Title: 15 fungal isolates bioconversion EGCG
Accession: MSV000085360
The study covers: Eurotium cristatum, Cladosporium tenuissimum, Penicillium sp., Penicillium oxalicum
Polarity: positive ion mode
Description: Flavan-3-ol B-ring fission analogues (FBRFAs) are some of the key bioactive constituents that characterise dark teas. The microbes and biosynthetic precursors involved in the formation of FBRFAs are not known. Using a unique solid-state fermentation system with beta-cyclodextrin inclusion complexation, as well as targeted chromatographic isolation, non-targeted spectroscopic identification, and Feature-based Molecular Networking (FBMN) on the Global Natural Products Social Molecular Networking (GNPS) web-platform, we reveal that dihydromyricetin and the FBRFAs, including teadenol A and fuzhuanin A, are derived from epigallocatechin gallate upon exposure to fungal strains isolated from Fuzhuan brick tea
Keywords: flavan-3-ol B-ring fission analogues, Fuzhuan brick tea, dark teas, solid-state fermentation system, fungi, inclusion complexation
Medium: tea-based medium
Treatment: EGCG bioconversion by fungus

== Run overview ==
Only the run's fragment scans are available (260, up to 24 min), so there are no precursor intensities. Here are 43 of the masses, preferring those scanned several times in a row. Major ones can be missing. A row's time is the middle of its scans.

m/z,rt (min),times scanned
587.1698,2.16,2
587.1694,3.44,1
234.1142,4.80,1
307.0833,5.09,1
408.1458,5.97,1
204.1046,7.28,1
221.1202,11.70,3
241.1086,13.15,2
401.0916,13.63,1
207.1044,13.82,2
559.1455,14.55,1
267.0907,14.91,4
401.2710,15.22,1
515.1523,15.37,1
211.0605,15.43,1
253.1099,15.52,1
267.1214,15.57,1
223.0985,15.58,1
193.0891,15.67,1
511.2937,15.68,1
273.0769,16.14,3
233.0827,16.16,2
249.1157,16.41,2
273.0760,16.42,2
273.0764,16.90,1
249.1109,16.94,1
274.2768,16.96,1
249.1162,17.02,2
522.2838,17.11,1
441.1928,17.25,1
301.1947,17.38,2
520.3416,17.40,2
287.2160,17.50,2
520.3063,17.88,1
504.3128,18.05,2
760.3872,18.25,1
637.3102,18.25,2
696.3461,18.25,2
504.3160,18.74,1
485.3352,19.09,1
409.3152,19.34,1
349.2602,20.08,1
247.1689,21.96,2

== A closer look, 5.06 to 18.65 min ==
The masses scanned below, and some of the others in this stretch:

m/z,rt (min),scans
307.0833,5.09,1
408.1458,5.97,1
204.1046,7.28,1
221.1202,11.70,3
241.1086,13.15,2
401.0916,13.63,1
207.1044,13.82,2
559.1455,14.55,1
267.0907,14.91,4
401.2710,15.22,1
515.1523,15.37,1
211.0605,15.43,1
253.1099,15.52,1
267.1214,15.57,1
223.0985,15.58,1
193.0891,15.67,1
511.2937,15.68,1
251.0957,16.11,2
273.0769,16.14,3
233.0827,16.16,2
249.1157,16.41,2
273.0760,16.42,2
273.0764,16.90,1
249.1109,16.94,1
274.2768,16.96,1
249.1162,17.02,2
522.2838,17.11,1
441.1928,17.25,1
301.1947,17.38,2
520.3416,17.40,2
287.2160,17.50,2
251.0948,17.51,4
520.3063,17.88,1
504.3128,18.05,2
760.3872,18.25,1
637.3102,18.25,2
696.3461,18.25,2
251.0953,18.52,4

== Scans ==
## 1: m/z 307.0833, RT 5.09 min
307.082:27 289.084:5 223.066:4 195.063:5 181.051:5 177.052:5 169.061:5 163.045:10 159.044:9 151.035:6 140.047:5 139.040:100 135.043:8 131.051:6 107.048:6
[M+H]+ of C15H14O7, probably Epigallocatechin, Oc1cc(O)c2c(c1)OC(c1cc(O)c(O)c(O)c1)C(O)C2. Confidence 0.86.
Ranked candidates for C15H14O7 [M+H]+: Epigallocatechin, Oc1cc(O)c2c(c1)OC(c1cc(O)c(O)c(O)c1)C(O)C2, p=86% | none of these, p=14%
Fragment ions: m/z 107.048 C7H7O+ hydroxybenzyl | m/z 135.043 C8H7O2+ loss of C7H8O5 | m/z 139.040 C7H7O3+ loss of C8H8O4 | m/z 159.044 C10H7O2+ loss of C5H8O5 | m/z 181.051 C9H9O4+ (*C1Oc2cc(O)cc(O)c2CC1O) | m/z 307.082 precursor

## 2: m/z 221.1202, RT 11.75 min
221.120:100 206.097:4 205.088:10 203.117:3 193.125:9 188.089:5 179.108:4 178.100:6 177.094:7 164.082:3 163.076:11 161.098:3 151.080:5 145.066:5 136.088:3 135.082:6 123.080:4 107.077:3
Mass differences fit CO to 193.125, C2H4O2 to 161.098.

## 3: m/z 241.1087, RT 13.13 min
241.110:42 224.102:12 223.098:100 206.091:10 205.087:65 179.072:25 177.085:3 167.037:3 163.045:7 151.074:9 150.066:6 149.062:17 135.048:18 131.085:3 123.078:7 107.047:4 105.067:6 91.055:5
Mass differences fit H2O to 223.098, 2 H2O to 205.087.

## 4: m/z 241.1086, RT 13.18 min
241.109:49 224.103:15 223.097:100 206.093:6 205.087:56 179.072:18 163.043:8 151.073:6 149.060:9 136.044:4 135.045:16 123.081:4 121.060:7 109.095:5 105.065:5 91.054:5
Ion C12H17O5+; neutral C12H16O5, RDBE 5; structure open.
Fragment ions: m/z 91.054 C7H7+ loss of C5H10O5 | m/z 123.081 C8H11O+ loss of C4H6O4 | m/z 135.045 C8H7O2+ loss of C4H10O3 | m/z 149.060 C9H9O2+ loss of C3H8O3 | m/z 179.072 C10H11O3+ loss of C2H6O2 | m/z 205.087 C12H13O3+ loss of 2 H2O | m/z 223.097 C12H15O4+ loss of H2O | m/z 241.109 precursor

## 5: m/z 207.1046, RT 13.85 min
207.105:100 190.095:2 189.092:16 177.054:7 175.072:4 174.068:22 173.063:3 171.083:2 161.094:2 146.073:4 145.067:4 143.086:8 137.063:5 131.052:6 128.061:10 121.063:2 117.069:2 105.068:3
Mass differences fit 2 H2O to 171.083.

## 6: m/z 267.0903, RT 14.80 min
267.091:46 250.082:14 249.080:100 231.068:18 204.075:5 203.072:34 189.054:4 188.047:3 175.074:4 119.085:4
Mass differences fit H2O to 249.080, 2 H2O to 231.068. Tentative formulas, best first: C13H16ClN2O2+, score 0.77. Top candidate: [M+H]+ of C13H15ClN2O2. Assuming C13H16ClN2O2+: fragments: 249.080 C13H14ClN2O+, 231.068 C13H12ClN2+, 175.074 C11H11O2+.

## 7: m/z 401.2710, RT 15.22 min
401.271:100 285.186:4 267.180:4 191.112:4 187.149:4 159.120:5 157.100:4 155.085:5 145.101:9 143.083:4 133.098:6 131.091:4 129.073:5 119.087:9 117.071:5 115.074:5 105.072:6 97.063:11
Best ion formula, uncertain: C25H37O4+.

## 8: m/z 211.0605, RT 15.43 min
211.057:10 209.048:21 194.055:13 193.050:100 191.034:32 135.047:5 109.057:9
Likely formula C10H10O5 ([M+H]+, ion C10H11O5+). Confidence 0.95.
Fragment ions: m/z 193.050 C10H9O4+ loss of H2O

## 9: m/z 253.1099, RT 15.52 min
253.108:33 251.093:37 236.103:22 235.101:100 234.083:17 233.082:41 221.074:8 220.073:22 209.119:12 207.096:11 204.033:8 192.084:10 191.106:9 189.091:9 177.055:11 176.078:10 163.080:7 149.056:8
Mass differences fit H2O to 235.101, CO2 to 209.119. Tentative formulas, best first: C13H18ClN2O+, score 0.21.

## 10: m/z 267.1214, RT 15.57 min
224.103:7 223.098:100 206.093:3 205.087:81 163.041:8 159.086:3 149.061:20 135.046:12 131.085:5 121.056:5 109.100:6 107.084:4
Tentative formulas, best first: C14H19O5+, score 0.57. Top candidate: [M+H]+ of C14H18O5. Assuming C14H19O5+: fragment formulas: 223.098 C12H15O4+, 205.087 C12H13O3+, 149.061 C9H9O2+, 131.085 C10H11+, 109.100 C8H13+.

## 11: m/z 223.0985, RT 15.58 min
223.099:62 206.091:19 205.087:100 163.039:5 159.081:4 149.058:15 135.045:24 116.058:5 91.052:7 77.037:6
Likely formula C12H14O4 ([M+H]+, ion C12H15O4+). Confidence 0.97.
Fragment ions: m/z 135.045 C8H7O2+ loss of C4H8O2 | m/z 159.081 C11H11O+ loss of CH2O2 + H2O | m/z 163.039 C9H7O3+ loss of C3H8O | m/z 205.087 C12H13O3+ loss of H2O | m/z 223.099 precursor

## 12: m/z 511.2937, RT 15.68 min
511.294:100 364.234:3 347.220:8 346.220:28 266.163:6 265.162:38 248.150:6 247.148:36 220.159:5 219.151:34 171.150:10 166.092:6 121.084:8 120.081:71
Tentatively Bilaid A, CC(C)C(NC(=O)C(N)Cc1ccccc1)C(=O)NC(C(=O)NC(Cc1ccccc1)C(=O)O)C(C)C or a related isomer (C28H38N4O5, [M+H]+). Confidence 0.69.
Fragment ions: m/z 120.081 C8H10N+ | m/z 171.150 C9H19N2O+ | m/z 219.151 C13H19N2O+ | m/z 247.148 C19H19+ | m/z 265.162 C19H21O+ | m/z 511.294 precursor

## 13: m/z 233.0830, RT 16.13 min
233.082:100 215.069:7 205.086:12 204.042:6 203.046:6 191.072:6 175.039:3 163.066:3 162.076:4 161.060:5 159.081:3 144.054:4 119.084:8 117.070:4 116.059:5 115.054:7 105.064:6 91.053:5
Best ion formula, uncertain: C13H13O4+. Confidence 0.66.
Fragment ions: m/z 91.053 C7H7+ loss of C6H6O4 | m/z 115.054 C9H7+ loss of C4H6O4 | m/z 117.070 C9H9+ loss of C4H4O4 | m/z 159.081 C11H11O+ loss of C2H2O3 | m/z 161.060 C10H9O2+ loss of C3H4O2 | m/z 175.039 C10H7O3+ loss of C3H6O | m/z 191.072 C11H11O3+ loss of C2H2O | m/z 205.086 C12H13O3+ loss of CO | m/z 215.069 C13H11O3+ loss of H2O | m/z 233.082 precursor

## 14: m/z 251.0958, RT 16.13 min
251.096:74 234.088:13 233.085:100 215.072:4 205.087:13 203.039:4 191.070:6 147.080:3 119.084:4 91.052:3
Mass differences fit H2O to 233.085. Tentative formulas, best first: C12H16N2O2P+, score 0.13.

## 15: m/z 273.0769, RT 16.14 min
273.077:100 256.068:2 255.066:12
Best ion formula, uncertain: C15H13O5+. Confidence 0.77.
Fragment ions: m/z 255.066 C15H11O4+ loss of H2O | m/z 273.077 precursor

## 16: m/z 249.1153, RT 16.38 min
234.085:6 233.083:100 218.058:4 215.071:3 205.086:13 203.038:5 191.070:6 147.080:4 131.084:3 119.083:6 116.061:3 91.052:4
Likely metal adduct ion. Confidence 0.51.

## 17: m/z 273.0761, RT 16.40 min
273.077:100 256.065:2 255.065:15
Best ion formula, uncertain: C15H13O5+. A better scan would help confirm this. Confidence 0.75.
Fragment ions: m/z 255.065 C15H11O4+ loss of H2O | m/z 273.077 precursor

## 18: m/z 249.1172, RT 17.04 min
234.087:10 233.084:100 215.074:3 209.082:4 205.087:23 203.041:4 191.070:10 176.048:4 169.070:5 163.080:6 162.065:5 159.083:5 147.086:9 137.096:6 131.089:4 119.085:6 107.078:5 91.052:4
Likely metal adduct ion. Confidence 0.51.

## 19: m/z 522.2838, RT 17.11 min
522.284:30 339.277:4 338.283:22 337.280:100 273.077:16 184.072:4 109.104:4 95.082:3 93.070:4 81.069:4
Composition C24H45NO9P+; not identified further.

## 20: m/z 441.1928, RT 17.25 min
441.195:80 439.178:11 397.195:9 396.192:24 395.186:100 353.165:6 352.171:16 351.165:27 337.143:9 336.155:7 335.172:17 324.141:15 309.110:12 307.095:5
Mass differences fit CH2O2 to 395.186. Tentative formulas, best first: C26H25N4O3+, score 0.18.

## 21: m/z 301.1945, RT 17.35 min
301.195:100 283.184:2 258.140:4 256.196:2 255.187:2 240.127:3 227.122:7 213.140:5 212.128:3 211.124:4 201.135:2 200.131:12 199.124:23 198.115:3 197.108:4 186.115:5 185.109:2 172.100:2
Tentative formulas, best first: C18H25N2O2+, score 0.31.

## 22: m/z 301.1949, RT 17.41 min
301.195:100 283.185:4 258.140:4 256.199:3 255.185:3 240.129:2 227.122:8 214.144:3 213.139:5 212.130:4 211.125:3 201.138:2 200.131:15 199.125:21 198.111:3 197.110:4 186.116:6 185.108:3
Likely formula C18H24N2O2 ([M+H]+, ion C18H25N2O2+). Confidence 0.97.
Fragment ions: m/z 185.108 C12H13N2+ loss of C6H12O2 | m/z 199.125 C13H15N2+ loss of C5H10O2 | m/z 201.138 C13H17N2+ loss of C5H8O2 | m/z 211.125 C14H15N2+ loss of C4H10O2 | m/z 213.139 C14H17N2+ loss of C4H8O2 | m/z 255.185 C17H23N2+ loss of CH2O2 | m/z 301.195 precursor

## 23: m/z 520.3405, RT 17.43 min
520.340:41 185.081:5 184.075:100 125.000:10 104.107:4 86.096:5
Lipid: LPC 18:2 (C26H50NO7P, [M+H]+).
Fragment ions: m/z 86.096 C5H12N+ | m/z 104.107 C5H14NO+ | m/z 125.000 C2H6O4P+ | m/z 185.081 C9H13O4+ | m/z 520.340 precursor

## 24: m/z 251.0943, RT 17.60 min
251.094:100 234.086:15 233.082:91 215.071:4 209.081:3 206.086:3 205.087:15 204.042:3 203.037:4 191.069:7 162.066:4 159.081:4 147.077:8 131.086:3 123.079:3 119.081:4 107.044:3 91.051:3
Likely Citrinin, CC1=C2C(=COC(C)C2C)C(=O)C(C(=O)O)=C1O or a close isomer (C13H14O5, [M+H]+). Confidence 0.84. Likely class: Benzopyrans.
Ranked candidates for C13H14O5 [M+H]+: Citrinin, CC1=C2C(=COC(C)C2C)C(=O)C(C(=O)O)=C1O, p=49% | none of these, p=51%
Fragment ions: m/z 191.069 C11H11O3+ loss of C2H4O2 | m/z 205.087 C12H13O3+ loss of CH2O2 | m/z 215.071 C13H11O3+ loss of 2 H2O | m/z 233.082 C13H13O4+ loss of H2O | m/z 251.094 precursor

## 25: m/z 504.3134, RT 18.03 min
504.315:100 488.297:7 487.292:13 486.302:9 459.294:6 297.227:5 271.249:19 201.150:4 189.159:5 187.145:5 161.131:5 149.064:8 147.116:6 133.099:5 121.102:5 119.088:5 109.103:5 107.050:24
Likely formula C32H41NO4 ([M+H]+, ion C32H42NO4+). A better scan would help confirm this. Confidence 0.77.
Ranked candidates for C32H41NO4 [M+H]+: C=CC1(C)C=C(C)C2C3C(Oc4ccc(cc4)CC4(O)CC(C(=O)N4)C(=O)C31)C1C(C)CC(C)CC21C, p=17% | C=CC1(C)C=C(C)C2C3C(Oc4ccc(cc4)CC4C(=O)NC(O)C4C(=O)C31)C1C(C)CC(C)CC21C, p=8% | Phomopsichalasin, CC1=CC2(C)C3C(C)=CC4(C)CC(C)CCC4C3C(=O)C23C(O)=NC(O)(Cc2ccc(O)cc2)C3C1C, p=4% | Pyrrospirone H, CC1=CC2(C)CCC34CC(O)(Cc5ccc(cc5)OC5C(C2C3=O)C1C1(C)CC(C)CC(C)C51)NC4=O, p=3% | none of these, p=68%
Fragment ions: m/z 107.050 C7H7O+ | m/z 121.102 C9H13+ | m/z 147.116 C11H15+ | m/z 161.131 C12H17+ | m/z 201.150 C11H21O3+ | m/z 459.294 C31H39O3+ loss of CH3NO | m/z 486.302 C32H40NO3+ loss of H2O

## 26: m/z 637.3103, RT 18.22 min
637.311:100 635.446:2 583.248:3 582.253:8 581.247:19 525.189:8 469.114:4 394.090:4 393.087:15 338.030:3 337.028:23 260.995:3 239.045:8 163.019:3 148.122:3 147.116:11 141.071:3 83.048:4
Likely formula C33H50O8P2 ([M+H]+, ion C33H51O8P2+). A better scan would help confirm this. Confidence 0.71.
Ranked candidates for C33H50O8P2 [M+H]+: CC(C)(C)c1ccc(OP2(=O)OCC3(CO2)COP(=O)(Oc2ccc(C(C)(C)C)cc2C(C)(C)C)OC3)c(C(C)(C)C)c1, p=35% | none of these, p=65%
Fragment ions: m/z 83.048 C5H7O+ | m/z 141.071 C11H9+ | m/z 147.116 C11H15+ | m/z 393.087 C15H23O8P2+ | m/z 469.114 C21H27O8P2+ loss of C12H24 | m/z 581.247 C29H43O8P2+ loss of C4H8 | m/z 637.311 precursor

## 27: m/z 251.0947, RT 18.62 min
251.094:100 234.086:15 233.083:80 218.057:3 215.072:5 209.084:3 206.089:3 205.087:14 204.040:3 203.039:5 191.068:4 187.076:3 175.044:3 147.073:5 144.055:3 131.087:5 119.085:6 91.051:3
Mass differences fit H2O to 233.083, CH2O2 to 205.087. By mass alone: 131.087 C10H11+. Tentative formulas, best first: C12H16N2O2P+, score 0.61; C10H19O5S+, score 0.27. Top candidate: [M+H]+ of C12H15N2O2P.

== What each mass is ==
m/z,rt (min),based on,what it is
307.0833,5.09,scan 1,"likely Epigallocatechin, C15H14O7 [M+H]+"
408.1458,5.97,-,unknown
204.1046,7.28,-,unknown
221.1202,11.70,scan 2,unknown
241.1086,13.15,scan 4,C12H17O5+
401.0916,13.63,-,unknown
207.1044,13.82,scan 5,unknown
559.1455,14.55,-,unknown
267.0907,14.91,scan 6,unknown
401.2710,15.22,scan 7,tentatively C25H37O4+
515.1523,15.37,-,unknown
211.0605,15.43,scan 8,probably C10H10O5 [M+H]+
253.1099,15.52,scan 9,unknown
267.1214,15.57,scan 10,unknown
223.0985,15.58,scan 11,probably C12H14O4 [M+H]+
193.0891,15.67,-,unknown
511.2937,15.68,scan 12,"tentatively Bilaid A or an isomer, C28H38N4O5 [M+H]+"
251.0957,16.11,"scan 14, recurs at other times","unknown (perhaps background, or a peak's tail)"
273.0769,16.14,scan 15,tentatively C15H13O5+
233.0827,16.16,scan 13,tentatively C13H13O4+
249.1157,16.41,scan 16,probably a metal adduct ion
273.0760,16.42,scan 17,tentatively C15H13O5+
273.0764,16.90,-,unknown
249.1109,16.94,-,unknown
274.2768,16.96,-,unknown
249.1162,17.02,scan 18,probably a metal adduct ion
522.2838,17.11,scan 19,probably C24H45NO9P+
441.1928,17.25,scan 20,unknown
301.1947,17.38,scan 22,probably C18H24N2O2 [M+H]+
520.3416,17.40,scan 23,"LPC 18:2, C26H50NO7P [M+H]+"
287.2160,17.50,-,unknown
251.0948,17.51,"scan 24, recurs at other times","likely Citrinin or an isomer, C13H14O5 [M+H]+ (perhaps background, or a peak's tail)"
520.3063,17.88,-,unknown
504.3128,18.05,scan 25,probably C32H41NO4 [M+H]+
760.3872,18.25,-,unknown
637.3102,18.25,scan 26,probably C33H50O8P2 [M+H]+
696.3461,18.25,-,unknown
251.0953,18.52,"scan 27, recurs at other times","unknown (perhaps background, or a peak's tail)"